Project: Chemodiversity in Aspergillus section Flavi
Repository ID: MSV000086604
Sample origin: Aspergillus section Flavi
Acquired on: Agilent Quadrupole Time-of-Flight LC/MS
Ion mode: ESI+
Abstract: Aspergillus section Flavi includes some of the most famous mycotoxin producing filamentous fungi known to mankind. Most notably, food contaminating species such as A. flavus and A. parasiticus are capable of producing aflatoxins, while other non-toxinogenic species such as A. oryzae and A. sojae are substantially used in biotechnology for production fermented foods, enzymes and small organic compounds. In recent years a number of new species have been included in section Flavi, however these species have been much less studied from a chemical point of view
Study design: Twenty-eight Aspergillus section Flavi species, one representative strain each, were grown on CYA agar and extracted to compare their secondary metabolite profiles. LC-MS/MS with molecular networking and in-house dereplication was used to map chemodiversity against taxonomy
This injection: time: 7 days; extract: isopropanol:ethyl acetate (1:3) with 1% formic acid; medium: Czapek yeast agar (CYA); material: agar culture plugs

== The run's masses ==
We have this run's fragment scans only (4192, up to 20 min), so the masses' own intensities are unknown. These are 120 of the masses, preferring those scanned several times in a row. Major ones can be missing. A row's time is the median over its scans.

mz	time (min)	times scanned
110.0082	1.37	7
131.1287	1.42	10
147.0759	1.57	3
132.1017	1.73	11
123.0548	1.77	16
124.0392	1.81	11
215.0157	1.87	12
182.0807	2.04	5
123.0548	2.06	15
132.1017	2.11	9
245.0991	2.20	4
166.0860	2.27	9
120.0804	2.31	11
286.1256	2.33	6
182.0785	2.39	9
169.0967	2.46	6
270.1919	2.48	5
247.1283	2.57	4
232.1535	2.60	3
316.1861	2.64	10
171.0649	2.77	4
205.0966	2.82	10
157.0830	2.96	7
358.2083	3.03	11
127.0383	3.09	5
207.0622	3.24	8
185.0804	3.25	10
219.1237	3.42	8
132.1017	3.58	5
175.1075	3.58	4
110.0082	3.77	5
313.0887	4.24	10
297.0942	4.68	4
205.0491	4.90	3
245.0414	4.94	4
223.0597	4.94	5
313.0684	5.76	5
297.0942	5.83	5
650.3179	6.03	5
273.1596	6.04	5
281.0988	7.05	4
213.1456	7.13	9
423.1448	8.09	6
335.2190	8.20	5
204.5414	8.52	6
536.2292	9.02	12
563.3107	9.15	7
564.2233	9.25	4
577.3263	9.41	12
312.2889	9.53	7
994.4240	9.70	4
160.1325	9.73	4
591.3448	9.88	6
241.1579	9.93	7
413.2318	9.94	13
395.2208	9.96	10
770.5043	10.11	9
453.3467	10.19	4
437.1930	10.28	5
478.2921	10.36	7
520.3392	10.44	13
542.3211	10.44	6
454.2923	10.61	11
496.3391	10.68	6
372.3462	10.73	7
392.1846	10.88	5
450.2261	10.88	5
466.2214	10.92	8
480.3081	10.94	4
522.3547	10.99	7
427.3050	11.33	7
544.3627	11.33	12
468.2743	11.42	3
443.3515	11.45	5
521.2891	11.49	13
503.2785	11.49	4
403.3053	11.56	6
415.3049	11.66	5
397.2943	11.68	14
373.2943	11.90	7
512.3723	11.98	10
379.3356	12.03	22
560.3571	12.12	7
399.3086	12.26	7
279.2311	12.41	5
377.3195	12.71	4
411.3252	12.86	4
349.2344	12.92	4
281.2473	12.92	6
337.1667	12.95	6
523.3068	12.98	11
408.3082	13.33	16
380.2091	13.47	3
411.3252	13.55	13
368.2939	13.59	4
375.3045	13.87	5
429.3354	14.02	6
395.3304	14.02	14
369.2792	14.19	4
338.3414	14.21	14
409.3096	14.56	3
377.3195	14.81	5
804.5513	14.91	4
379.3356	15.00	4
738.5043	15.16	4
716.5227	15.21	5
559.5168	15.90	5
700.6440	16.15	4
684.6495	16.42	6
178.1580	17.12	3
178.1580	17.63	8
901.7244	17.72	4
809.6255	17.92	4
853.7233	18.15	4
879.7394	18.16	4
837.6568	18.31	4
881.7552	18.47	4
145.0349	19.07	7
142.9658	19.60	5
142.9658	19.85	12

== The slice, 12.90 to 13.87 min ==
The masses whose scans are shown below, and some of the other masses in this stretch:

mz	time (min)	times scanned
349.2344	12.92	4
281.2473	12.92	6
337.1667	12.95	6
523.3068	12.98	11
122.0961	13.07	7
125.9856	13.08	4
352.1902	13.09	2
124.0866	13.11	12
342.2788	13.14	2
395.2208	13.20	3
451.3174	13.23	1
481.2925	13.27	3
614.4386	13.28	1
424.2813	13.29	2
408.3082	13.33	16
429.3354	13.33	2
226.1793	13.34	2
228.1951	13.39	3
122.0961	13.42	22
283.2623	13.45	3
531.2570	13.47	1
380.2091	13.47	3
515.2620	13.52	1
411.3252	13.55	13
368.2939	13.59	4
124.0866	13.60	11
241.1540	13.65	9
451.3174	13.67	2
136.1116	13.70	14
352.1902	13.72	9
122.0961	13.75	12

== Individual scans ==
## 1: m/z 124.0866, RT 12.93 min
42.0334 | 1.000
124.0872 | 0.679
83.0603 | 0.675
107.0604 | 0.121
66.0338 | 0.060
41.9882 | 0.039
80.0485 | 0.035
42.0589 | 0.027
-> The ion is C6H10N3+. (p = 1.00).
Assigned peaks:
- 124.0872 = precursor
- 107.0604 = C6H7N2+ (loss of NH3)
- 83.0603 = C4H7N2+ (loss of C2H3N)
- 66.0338 = C4H4N+ (loss of C2H6N2)
- 42.0334 = C2H4N+ (loss of C4H6N2)

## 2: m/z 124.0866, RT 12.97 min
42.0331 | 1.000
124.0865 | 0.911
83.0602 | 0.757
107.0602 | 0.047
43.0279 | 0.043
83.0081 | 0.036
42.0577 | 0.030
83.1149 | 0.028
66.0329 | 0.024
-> The ion is C6H10N3+. (p = 0.98).
Assigned peaks:
- 124.0865 = precursor
- 107.0602 = C6H7N2+ (loss of NH3)
- 83.0602 = C4H7N2+ (loss of C2H3N)
- 42.0331 = C2H4N+ (loss of C4H6N2)

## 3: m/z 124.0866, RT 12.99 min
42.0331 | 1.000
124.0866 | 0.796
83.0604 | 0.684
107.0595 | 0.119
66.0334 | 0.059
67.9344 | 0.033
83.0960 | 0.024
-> The ion is C6H10N3+. (p = 1.00).
Assigned peaks:
- 124.0866 = precursor
- 107.0595 = C6H7N2+ (loss of NH3)
- 83.0604 = C4H7N2+ (loss of C2H3N)
- 66.0334 = C4H4N+ (loss of C2H6N2)
- 42.0331 = C2H4N+ (loss of C4H6N2)

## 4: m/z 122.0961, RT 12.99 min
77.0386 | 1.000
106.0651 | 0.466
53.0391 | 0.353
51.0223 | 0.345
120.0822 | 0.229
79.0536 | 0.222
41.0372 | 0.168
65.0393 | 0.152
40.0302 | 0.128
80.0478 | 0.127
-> C8H12N+; most likely C8H11N as [M+H]+. No structure assigned. (p = 0.98). Likely class: Pyridines and derivatives.
Ranked candidates for C8H11N [M+H]+:
- 0.28 2,4,6-Trimethylpyridine, Cc1cc(C)nc(C)c1
- 0.06 2,3,6-trimethylpyridine, Cc1ccc(C)c(C)n1
- 0.04 2,3,5-Trimethylpyridine, Cc1cnc(C)c(C)c1
- 0.62 other
Assigned peaks:
- 106.0651 = C7H8N+ (loss of CH4)
- 79.0536 = C6H7+ (loss of C2H5N)
- 77.0386 = C6H5+ (loss of C2H7N)
- 65.0393 = C5H5+ (loss of C3H7N)
- 53.0391 = C4H5+ (loss of C4H7N)
- 51.0223 = C4H3+ (loss of C4H9N)

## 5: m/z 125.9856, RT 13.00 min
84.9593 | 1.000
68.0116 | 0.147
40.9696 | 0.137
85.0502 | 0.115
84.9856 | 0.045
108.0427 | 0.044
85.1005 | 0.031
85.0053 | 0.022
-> Reads as inorganic or metal-containing ion. This scan alone may not settle the call. (p = 0.78)

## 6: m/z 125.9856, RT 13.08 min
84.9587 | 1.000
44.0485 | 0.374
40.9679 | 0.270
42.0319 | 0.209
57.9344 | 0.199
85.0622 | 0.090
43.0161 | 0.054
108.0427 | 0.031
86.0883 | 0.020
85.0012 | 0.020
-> Reads as inorganic or metal-containing ion. This scan alone may not settle the call. (p = 0.78)

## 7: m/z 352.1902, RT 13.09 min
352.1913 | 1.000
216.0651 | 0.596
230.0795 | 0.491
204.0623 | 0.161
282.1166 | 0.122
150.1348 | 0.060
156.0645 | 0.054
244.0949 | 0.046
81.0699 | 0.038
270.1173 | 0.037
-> The ion is C22H26NO3+. This scan alone may not settle the call.

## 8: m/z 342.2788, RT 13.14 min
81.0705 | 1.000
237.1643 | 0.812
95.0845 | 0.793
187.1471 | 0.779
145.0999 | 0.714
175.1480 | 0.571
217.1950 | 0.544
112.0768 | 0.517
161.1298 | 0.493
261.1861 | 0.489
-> Unknown.

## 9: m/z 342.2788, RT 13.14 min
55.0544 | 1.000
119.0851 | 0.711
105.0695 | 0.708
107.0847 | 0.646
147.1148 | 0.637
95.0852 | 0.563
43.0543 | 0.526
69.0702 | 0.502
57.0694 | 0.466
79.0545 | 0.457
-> Formula candidates: C23H36NO+, score 0.67. The first would be C23H35NO as [M+H]+. Under C23H36NO+: assigned ions: 119.0851 C9H11+, 107.0847 C8H11+, 105.0695 C8H9+, 95.0852 C7H11+, 79.0545 C6H7+, 69.0702 C5H9+, 57.0694 C4H9+, 55.0544 C4H7+, 43.0543 C3H7+.

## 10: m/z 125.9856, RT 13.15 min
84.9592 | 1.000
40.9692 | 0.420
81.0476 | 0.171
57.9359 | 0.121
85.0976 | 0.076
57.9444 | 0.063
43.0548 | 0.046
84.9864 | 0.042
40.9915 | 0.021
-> Reads as inorganic or metal-containing ion. This scan alone may not settle the call. (p = 0.78)

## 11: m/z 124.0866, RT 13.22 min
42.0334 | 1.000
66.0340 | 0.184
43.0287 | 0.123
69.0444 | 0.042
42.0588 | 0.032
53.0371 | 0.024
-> C6H10N3+; most likely C6H9N3 as [M+H]+. No structure assigned. (p = 0.80).
Ranked candidates for C6H9N3 [M+H]+:
- 0.22 2,4,6-trimethyl-1,3,5-triazine, Cc1nc(C)nc(C)n1
- 0.78 other
Assigned peaks:
- 69.0444 = C3H5N2+ (loss of C3H5N)
- 66.0340 = C4H4N+ (loss of C2H6N2)
- 42.0334 = C2H4N+ (loss of C4H6N2)

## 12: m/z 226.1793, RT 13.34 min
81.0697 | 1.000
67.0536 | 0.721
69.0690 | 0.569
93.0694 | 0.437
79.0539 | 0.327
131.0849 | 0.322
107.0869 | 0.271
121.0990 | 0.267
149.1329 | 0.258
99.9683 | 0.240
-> The ion is C13H24NO2+. (p = 1.00).
Assigned peaks:
- 149.1329 = C11H17+ (loss of C2H7NO2)
- 131.0849 = C10H11+
- 93.0694 = C7H9+ (loss of C6H15NO2)
- 81.0697 = C6H9+ (loss of C7H15NO2)
- 79.0539 = C6H7+ (loss of C7H17NO2)
- 69.0690 = C5H9+ (loss of C8H15NO2)
- 67.0536 = C5H7+ (loss of C8H17NO2)

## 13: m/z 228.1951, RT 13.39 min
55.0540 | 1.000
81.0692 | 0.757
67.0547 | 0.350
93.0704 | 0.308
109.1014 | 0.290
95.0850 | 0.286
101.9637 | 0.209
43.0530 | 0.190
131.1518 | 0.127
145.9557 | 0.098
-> The ion is C13H26NO2+. (p = 1.00).
Assigned peaks:
- 109.1014 = C8H13+ (loss of C5H13NO2)
- 95.0850 = C7H11+ (loss of C6H15NO2)
- 93.0704 = C7H9+
- 81.0692 = C6H9+ (loss of C7H17NO2)
- 67.0547 = C5H7+ (loss of C8H19NO2)
- 55.0540 = C4H7+ (loss of C9H19NO2)

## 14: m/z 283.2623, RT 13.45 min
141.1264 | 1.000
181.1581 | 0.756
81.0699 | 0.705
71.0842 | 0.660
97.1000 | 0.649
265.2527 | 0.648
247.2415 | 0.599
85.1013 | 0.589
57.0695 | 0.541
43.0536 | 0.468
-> C18H35O2+; most likely C18H34O2 as [M+H]+. No structure assigned. (p = 0.90).
Assigned peaks:
- 265.2527 = C18H33O+ (loss of H2O)
- 247.2415 = C18H31+ (loss of 2 H2O)
- 181.1581 = C12H21O+ (loss of C6H14O)
- 141.1264 = C9H17O+ (loss of C9H18O)
- 97.1000 = C7H13+ (loss of C11H22O2)
- 85.1013 = C6H13+ (loss of C12H22O2)
- 81.0699 = C6H9+
- 57.0695 = C4H9+
- 43.0536 = C3H7+

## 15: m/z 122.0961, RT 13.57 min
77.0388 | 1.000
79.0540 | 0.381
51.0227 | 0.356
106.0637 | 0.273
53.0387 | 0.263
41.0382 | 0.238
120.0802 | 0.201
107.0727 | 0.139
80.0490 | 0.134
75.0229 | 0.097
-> C8H12N+; most likely C8H11N as [M+H]+. No structure assigned. (p = 0.99).
Ranked candidates for C8H11N [M+H]+:
- 0.28 2,4,6-Trimethylpyridine, Cc1cc(C)nc(C)c1
- 0.06 2,3,6-trimethylpyridine, Cc1ccc(C)c(C)n1
- 0.04 2,3,5-Trimethylpyridine, Cc1cnc(C)c(C)c1
- 0.62 other
Assigned peaks:
- 107.0727 = C7H9N+•
- 80.0490 = C5H6N+ (loss of C3H6)
- 79.0540 = C6H7+ (loss of C2H5N)
- 77.0388 = C6H5+ (loss of C2H7N)
- 53.0387 = C4H5+ (loss of C4H7N)
- 51.0227 = C4H3+ (loss of C4H9N)
- 41.0382 = C3H5+ (loss of C5H7N)

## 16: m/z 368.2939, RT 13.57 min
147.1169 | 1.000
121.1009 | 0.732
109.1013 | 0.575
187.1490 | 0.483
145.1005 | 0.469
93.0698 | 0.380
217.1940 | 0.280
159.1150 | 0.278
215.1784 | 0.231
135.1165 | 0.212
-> Best ion formula, uncertain: C25H38NO+. (p = 0.55).
Assigned peaks:
- 217.1940 = C16H25+ (loss of C9H13NO)
- 215.1784 = C16H23+ (loss of C9H15NO)
- 147.1169 = C11H15+
- 145.1005 = C11H13+
- 135.1165 = C10H15+
- 121.1009 = C9H13+
- 109.1013 = C8H13+
- 93.0698 = C7H9+

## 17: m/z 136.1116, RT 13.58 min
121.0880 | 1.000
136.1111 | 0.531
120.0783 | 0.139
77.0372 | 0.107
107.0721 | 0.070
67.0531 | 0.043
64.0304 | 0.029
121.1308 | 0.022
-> The ion is C9H14N+. (p = 1.00).
Assigned peaks:
- 136.1111 = precursor
- 121.0880 = C8H11N+•
- 67.0531 = C5H7+ (loss of C4H7N)

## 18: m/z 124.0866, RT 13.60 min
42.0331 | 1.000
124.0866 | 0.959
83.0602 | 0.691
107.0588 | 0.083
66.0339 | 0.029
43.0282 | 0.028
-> The ion is C6H10N3+. (p = 1.00).
Assigned peaks:
- 124.0866 = precursor
- 83.0602 = C4H7N2+ (loss of C2H3N)
- 42.0331 = C2H4N+ (loss of C4H6N2)

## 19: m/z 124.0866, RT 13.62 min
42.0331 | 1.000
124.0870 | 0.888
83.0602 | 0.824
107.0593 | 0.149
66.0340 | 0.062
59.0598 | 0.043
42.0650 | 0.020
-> The ion is C6H10N3+. (p = 1.00).
Assigned peaks:
- 124.0870 = precursor
- 107.0593 = C6H7N2+ (loss of NH3)
- 83.0602 = C4H7N2+ (loss of C2H3N)
- 66.0340 = C4H4N+ (loss of C2H6N2)
- 59.0598 = C2H7N2+ (loss of C4H3N)
- 42.0331 = C2H4N+ (loss of C4H6N2)

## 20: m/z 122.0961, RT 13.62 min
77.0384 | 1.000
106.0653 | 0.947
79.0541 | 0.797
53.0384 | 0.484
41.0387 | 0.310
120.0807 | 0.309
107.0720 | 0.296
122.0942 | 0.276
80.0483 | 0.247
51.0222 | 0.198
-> C8H12N+; most likely C8H11N as [M+H]+. No structure assigned. (p = 0.99).
Ranked candidates for C8H11N [M+H]+:
- 0.28 2,4,6-Trimethylpyridine, Cc1cc(C)nc(C)c1
- 0.06 2,3,6-trimethylpyridine, Cc1ccc(C)c(C)n1
- 0.04 2,3,5-Trimethylpyridine, Cc1cnc(C)c(C)c1
- 0.62 other
Assigned peaks:
- 107.0720 = C7H9N+•
- 106.0653 = C7H8N+ (loss of CH4)
- 80.0483 = C5H6N+ (loss of C3H6)
- 79.0541 = C6H7+ (loss of C2H5N)
- 77.0384 = C6H5+ (loss of C2H7N)
- 53.0384 = C4H5+ (loss of C4H7N)
- 51.0222 = C4H3+ (loss of C4H9N)
- 41.0387 = C3H5+ (loss of C5H7N)

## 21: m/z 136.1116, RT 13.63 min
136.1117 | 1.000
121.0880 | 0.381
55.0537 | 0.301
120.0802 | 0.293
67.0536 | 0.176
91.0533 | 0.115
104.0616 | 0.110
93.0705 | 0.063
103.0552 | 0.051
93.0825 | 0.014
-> The ion is C9H14N+. (p = 1.00).
Assigned peaks:
- 136.1117 = precursor
- 121.0880 = C8H11N+•
- 120.0802 = C8H10N+ (loss of CH4)
- 104.0616 = C8H8+•
- 93.0705 = C7H9+ (loss of C2H5N)
- 91.0533 = C7H7+ (loss of C2H7N)
- 67.0536 = C5H7+ (loss of C4H7N)
- 55.0537 = C4H7+ (loss of C5H7N)

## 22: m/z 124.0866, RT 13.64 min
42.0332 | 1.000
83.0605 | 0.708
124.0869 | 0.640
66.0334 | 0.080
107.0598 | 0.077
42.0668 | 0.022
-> The ion is C6H10N3+. (p = 1.00).
Assigned peaks:
- 124.0869 = precursor
- 107.0598 = C6H7N2+ (loss of NH3)
- 83.0605 = C4H7N2+ (loss of C2H3N)
- 66.0334 = C4H4N+ (loss of C2H6N2)
- 42.0332 = C2H4N+ (loss of C4H6N2)

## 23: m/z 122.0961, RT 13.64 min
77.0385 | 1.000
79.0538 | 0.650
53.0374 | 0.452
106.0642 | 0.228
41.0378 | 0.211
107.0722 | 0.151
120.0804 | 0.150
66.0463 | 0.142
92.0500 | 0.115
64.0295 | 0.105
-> C8H12N+; most likely C8H11N as [M+H]+. No structure assigned. (p = 0.98).
Ranked candidates for C8H11N [M+H]+:
- 0.28 2,4,6-Trimethylpyridine, Cc1cc(C)nc(C)c1
- 0.06 2,3,6-trimethylpyridine, Cc1ccc(C)c(C)n1
- 0.04 2,3,5-Trimethylpyridine, Cc1cnc(C)c(C)c1
- 0.62 other
Assigned peaks:
- 107.0722 = C7H9N+•
- 106.0642 = C7H8N+ (loss of CH4)
- 92.0500 = C6H6N+ (loss of C2H6)
- 79.0538 = C6H7+ (loss of C2H5N)
- 77.0385 = C6H5+ (loss of C2H7N)
- 41.0378 = C3H5+ (loss of C5H7N)

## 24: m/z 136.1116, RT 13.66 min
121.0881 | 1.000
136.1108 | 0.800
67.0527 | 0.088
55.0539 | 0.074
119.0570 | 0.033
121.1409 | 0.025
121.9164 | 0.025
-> The ion is C9H14N+. (p = 1.00).
Assigned peaks:
- 136.1108 = precursor
- 121.0881 = C8H11N+•
- 55.0539 = C4H7+ (loss of C5H7N)

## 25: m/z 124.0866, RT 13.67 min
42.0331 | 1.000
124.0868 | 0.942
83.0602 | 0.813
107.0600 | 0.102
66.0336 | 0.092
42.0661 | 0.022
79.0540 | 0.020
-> The ion is C6H10N3+. (p = 1.00).
Assigned peaks:
- 124.0868 = precursor
- 107.0600 = C6H7N2+ (loss of NH3)
- 83.0602 = C4H7N2+ (loss of C2H3N)
- 66.0336 = C4H4N+ (loss of C2H6N2)
- 42.0331 = C2H4N+ (loss of C4H6N2)

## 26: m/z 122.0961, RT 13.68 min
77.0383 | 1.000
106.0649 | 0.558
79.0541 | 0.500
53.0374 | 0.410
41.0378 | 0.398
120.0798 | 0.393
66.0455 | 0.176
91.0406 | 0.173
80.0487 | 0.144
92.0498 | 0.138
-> C8H12N+; most likely C8H11N as [M+H]+. No structure assigned. (p = 0.98).
Ranked candidates for C8H11N [M+H]+:
- 0.28 2,4,6-Trimethylpyridine, Cc1cc(C)nc(C)c1
- 0.06 2,3,6-trimethylpyridine, Cc1ccc(C)c(C)n1
- 0.04 2,3,5-Trimethylpyridine, Cc1cnc(C)c(C)c1
- 0.62 other
Assigned peaks:
- 106.0649 = C7H8N+ (loss of CH4)
- 92.0498 = C6H6N+ (loss of C2H6)
- 80.0487 = C5H6N+ (loss of C3H6)
- 79.0541 = C6H7+ (loss of C2H5N)
- 77.0383 = C6H5+ (loss of C2H7N)
- 41.0378 = C3H5+ (loss of C5H7N)

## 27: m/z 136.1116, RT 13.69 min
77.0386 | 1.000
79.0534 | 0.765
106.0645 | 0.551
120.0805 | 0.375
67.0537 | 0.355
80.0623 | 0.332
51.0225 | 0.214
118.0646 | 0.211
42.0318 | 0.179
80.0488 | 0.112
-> The ion is C9H14N+. (p = 1.00).
Assigned peaks:
- 120.0805 = C8H10N+ (loss of CH4)
- 106.0645 = C7H8N+ (loss of C2H6)
- 80.0488 = C5H6N+ (loss of C4H8)
- 79.0534 = C6H7+ (loss of C3H7N)
- 77.0386 = C6H5+ (loss of C3H9N)
- 67.0537 = C5H7+ (loss of C4H7N)
- 51.0225 = C4H3+ (loss of C5H11N)

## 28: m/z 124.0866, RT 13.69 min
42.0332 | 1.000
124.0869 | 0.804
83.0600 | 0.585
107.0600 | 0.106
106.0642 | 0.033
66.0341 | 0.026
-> The ion is C6H10N3+. (p = 1.00).
Assigned peaks:
- 124.0869 = precursor
- 107.0600 = C6H7N2+ (loss of NH3)
- 83.0600 = C4H7N2+ (loss of C2H3N)
- 42.0332 = C2H4N+ (loss of C4H6N2)

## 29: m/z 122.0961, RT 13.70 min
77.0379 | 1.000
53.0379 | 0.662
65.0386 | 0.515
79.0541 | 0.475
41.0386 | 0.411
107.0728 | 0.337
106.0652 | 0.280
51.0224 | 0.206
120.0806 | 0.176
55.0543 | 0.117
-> The ion is C8H12N+. (p = 1.00). Likely class: Pyridines and derivatives.
Assigned peaks:
- 107.0728 = C7H9N+•
- 106.0652 = C7H8N+ (loss of CH4)
- 79.0541 = C6H7+ (loss of C2H5N)
- 77.0379 = C6H5+ (loss of C2H7N)
- 65.0386 = C5H5+ (loss of C3H7N)
- 55.0543 = C4H7+ (loss of C4H5N)
- 53.0379 = C4H5+ (loss of C4H7N)
- 51.0224 = C4H3+ (loss of C4H9N)
- 41.0386 = C3H5+ (loss of C5H7N)

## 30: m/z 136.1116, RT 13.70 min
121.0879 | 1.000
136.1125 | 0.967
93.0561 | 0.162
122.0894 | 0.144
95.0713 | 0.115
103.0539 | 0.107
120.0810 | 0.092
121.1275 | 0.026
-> The ion is C9H14N+. (p = 1.00).
Assigned peaks:
- 136.1125 = precursor
- 121.0879 = C8H11N+•
- 120.0810 = C8H10N+ (loss of CH4)
- 93.0561 = C6H7N+•

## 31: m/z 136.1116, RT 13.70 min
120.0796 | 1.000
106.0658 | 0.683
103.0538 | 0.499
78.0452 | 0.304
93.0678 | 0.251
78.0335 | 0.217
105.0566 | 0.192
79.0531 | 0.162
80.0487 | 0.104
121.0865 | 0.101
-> The ion is C9H14N+. (p = 0.95).
Assigned peaks:
- 120.0796 = C8H10N+ (loss of CH4)
- 106.0658 = C7H8N+ (loss of C2H6)
- 80.0487 = C5H6N+ (loss of C4H8)
- 79.0531 = C6H7+ (loss of C3H7N)
- 78.0335 = C5H4N+ (loss of C4H10)

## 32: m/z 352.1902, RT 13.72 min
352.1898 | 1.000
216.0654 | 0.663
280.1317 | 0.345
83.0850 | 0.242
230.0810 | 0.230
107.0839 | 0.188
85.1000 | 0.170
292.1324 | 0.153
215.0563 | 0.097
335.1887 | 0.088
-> Best ion formula, uncertain: C22H26NO3+. (p = 0.88).
Assigned peaks:
- 352.1898 = precursor
- 335.1887 = C22H25NO2+•
- 292.1324 = C19H18NO2+ (loss of C3H8O)
- 280.1317 = C18H18NO2+ (loss of C4H8O)
- 230.0810 = C13H12NO3+ (loss of C9H14)
- 216.0654 = C12H10NO3+ (loss of C10H16)
- 215.0563 = C12H9NO3+•
- 85.1000 = C6H13+
- 83.0850 = C6H11+

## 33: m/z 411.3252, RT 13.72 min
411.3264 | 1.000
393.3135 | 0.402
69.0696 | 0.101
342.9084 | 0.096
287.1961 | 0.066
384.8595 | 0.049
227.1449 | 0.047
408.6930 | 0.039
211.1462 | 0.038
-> The ion is C28H43O2+. (p = 0.91).
Ranked candidates for C28H42O2 [M+H]+:
- 0.17 3beta-hydroxyergosta-8,14,24(28)-trien-7-one, C=C(CCC(C)C1CC=C2C3=C(CCC21C)C1(C)CCC(O)CC1CC3=O)C(C)C
- 0.05 Cc1c2c(cc3c1CCC1(C)C(C(C)CCC(C)C(C)C)CC(=O)C31O)CCCC2
- 0.78 other
Assigned peaks:
- 411.3264 = precursor
- 393.3135 = C28H41O+ (loss of H2O)
- 69.0696 = C5H9+

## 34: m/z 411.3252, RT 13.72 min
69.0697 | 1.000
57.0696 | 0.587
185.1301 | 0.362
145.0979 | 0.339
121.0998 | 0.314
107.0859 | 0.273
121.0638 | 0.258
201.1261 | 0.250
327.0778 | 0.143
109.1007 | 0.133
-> The ion is C28H43O2+. (p = 0.92).
Assigned peaks:
- 201.1261 = C14H17O+
- 121.0638 = C8H9O+
- 109.1007 = C8H13+
- 107.0859 = C8H11+
- 69.0697 = C5H9+
- 57.0696 = C4H9+

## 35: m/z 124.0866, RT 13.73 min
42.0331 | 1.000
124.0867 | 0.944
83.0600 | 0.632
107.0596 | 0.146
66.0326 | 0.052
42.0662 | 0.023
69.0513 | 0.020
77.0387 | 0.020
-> The ion is C6H10N3+. (p = 1.00).
Assigned peaks:
- 124.0867 = precursor
- 107.0596 = C6H7N2+ (loss of NH3)
- 83.0600 = C4H7N2+ (loss of C2H3N)
- 42.0331 = C2H4N+ (loss of C4H6N2)

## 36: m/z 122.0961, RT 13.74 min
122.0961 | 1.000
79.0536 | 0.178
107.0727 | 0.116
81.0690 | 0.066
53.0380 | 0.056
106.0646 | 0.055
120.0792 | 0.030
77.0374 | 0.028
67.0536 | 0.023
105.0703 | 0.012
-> The ion is C8H12N+. (p = 1.00). Likely class: Pyridines and derivatives.
Assigned peaks:
- 122.0961 = precursor
- 107.0727 = C7H9N+•
- 106.0646 = C7H8N+ (loss of CH4)
- 105.0703 = C8H9+ (loss of NH3)
- 81.0690 = C6H9+ (loss of C2H3N)
- 79.0536 = C6H7+ (loss of C2H5N)
- 77.0374 = C6H5+ (loss of C2H7N)
- 67.0536 = C5H7+ (loss of C3H5N)
- 53.0380 = C4H5+ (loss of C4H7N)

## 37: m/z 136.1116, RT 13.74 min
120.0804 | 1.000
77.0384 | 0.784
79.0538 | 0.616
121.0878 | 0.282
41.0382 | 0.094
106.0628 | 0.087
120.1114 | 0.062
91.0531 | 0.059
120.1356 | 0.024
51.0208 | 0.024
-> The ion is C9H14N+. (p = 1.00).
Assigned peaks:
- 121.0878 = C8H11N+•
- 120.0804 = C8H10N+ (loss of CH4)
- 91.0531 = C7H7+ (loss of C2H7N)
- 79.0538 = C6H7+ (loss of C3H7N)
- 77.0384 = C6H5+ (loss of C3H9N)
- 41.0382 = C3H5+ (loss of C6H9N)

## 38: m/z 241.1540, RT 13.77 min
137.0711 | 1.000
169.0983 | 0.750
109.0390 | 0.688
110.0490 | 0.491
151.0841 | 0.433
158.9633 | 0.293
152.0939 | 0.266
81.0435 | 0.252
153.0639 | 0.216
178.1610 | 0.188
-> The ion is C12H21N2O3+. This scan alone may not settle the call.

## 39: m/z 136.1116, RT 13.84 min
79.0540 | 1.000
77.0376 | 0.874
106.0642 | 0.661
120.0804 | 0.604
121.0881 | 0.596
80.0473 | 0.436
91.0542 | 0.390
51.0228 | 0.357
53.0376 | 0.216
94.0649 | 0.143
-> The ion is C9H14N+. (p = 1.00).
Assigned peaks:
- 121.0881 = C8H11N+•
- 120.0804 = C8H10N+ (loss of CH4)
- 106.0642 = C7H8N+ (loss of C2H6)
- 94.0649 = C6H8N+ (loss of C3H6)
- 91.0542 = C7H7+ (loss of C2H7N)
- 79.0540 = C6H7+ (loss of C3H7N)
- 77.0376 = C6H5+ (loss of C3H9N)
- 53.0376 = C4H5+ (loss of C5H9N)
- 51.0228 = C4H3+ (loss of C5H11N)

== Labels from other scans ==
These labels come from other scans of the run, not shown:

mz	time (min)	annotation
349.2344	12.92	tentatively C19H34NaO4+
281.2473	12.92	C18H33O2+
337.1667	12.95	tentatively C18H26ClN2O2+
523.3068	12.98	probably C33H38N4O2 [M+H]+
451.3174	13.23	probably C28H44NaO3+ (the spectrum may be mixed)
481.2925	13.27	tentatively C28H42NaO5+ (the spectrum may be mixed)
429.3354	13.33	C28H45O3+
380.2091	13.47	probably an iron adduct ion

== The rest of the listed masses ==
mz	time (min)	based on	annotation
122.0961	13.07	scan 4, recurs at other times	probably C8H11N [M+H]+ (perhaps background, or a peak's tail)
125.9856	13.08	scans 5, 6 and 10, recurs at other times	probably an inorganic or metal-containing ion (perhaps background, or a peak's tail)
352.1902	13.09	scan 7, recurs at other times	probably C22H26NO3+ (perhaps background, or a peak's tail)
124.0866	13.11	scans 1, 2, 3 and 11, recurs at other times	probably C6H9N3 [M+H]+ (perhaps background, or a peak's tail)
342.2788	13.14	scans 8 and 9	unlabelled
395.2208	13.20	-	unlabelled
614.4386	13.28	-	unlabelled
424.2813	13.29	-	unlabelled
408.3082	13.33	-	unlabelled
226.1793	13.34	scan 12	C13H24NO2+
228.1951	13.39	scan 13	C13H26NO2+
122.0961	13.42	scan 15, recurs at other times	probably C8H11N [M+H]+ (perhaps background, or a peak's tail)
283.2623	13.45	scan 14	probably C18H34O2 [M+H]+
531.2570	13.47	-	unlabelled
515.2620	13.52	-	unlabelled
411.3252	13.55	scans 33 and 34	C28H43O2+
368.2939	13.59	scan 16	tentatively C25H38NO+
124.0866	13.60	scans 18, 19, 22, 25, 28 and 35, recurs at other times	C6H10N3+ (perhaps background, or a peak's tail)
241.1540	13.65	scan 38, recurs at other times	probably C12H21N2O3+ (perhaps background, or a peak's tail)
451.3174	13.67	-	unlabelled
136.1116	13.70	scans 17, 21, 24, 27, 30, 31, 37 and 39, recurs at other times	C9H14N+ (perhaps background, or a peak's tail)
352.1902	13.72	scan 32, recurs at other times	tentatively C22H26NO3+ (perhaps background, or a peak's tail)
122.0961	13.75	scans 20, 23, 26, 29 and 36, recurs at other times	probably C8H11N [M+H]+ (perhaps background, or a peak's tail)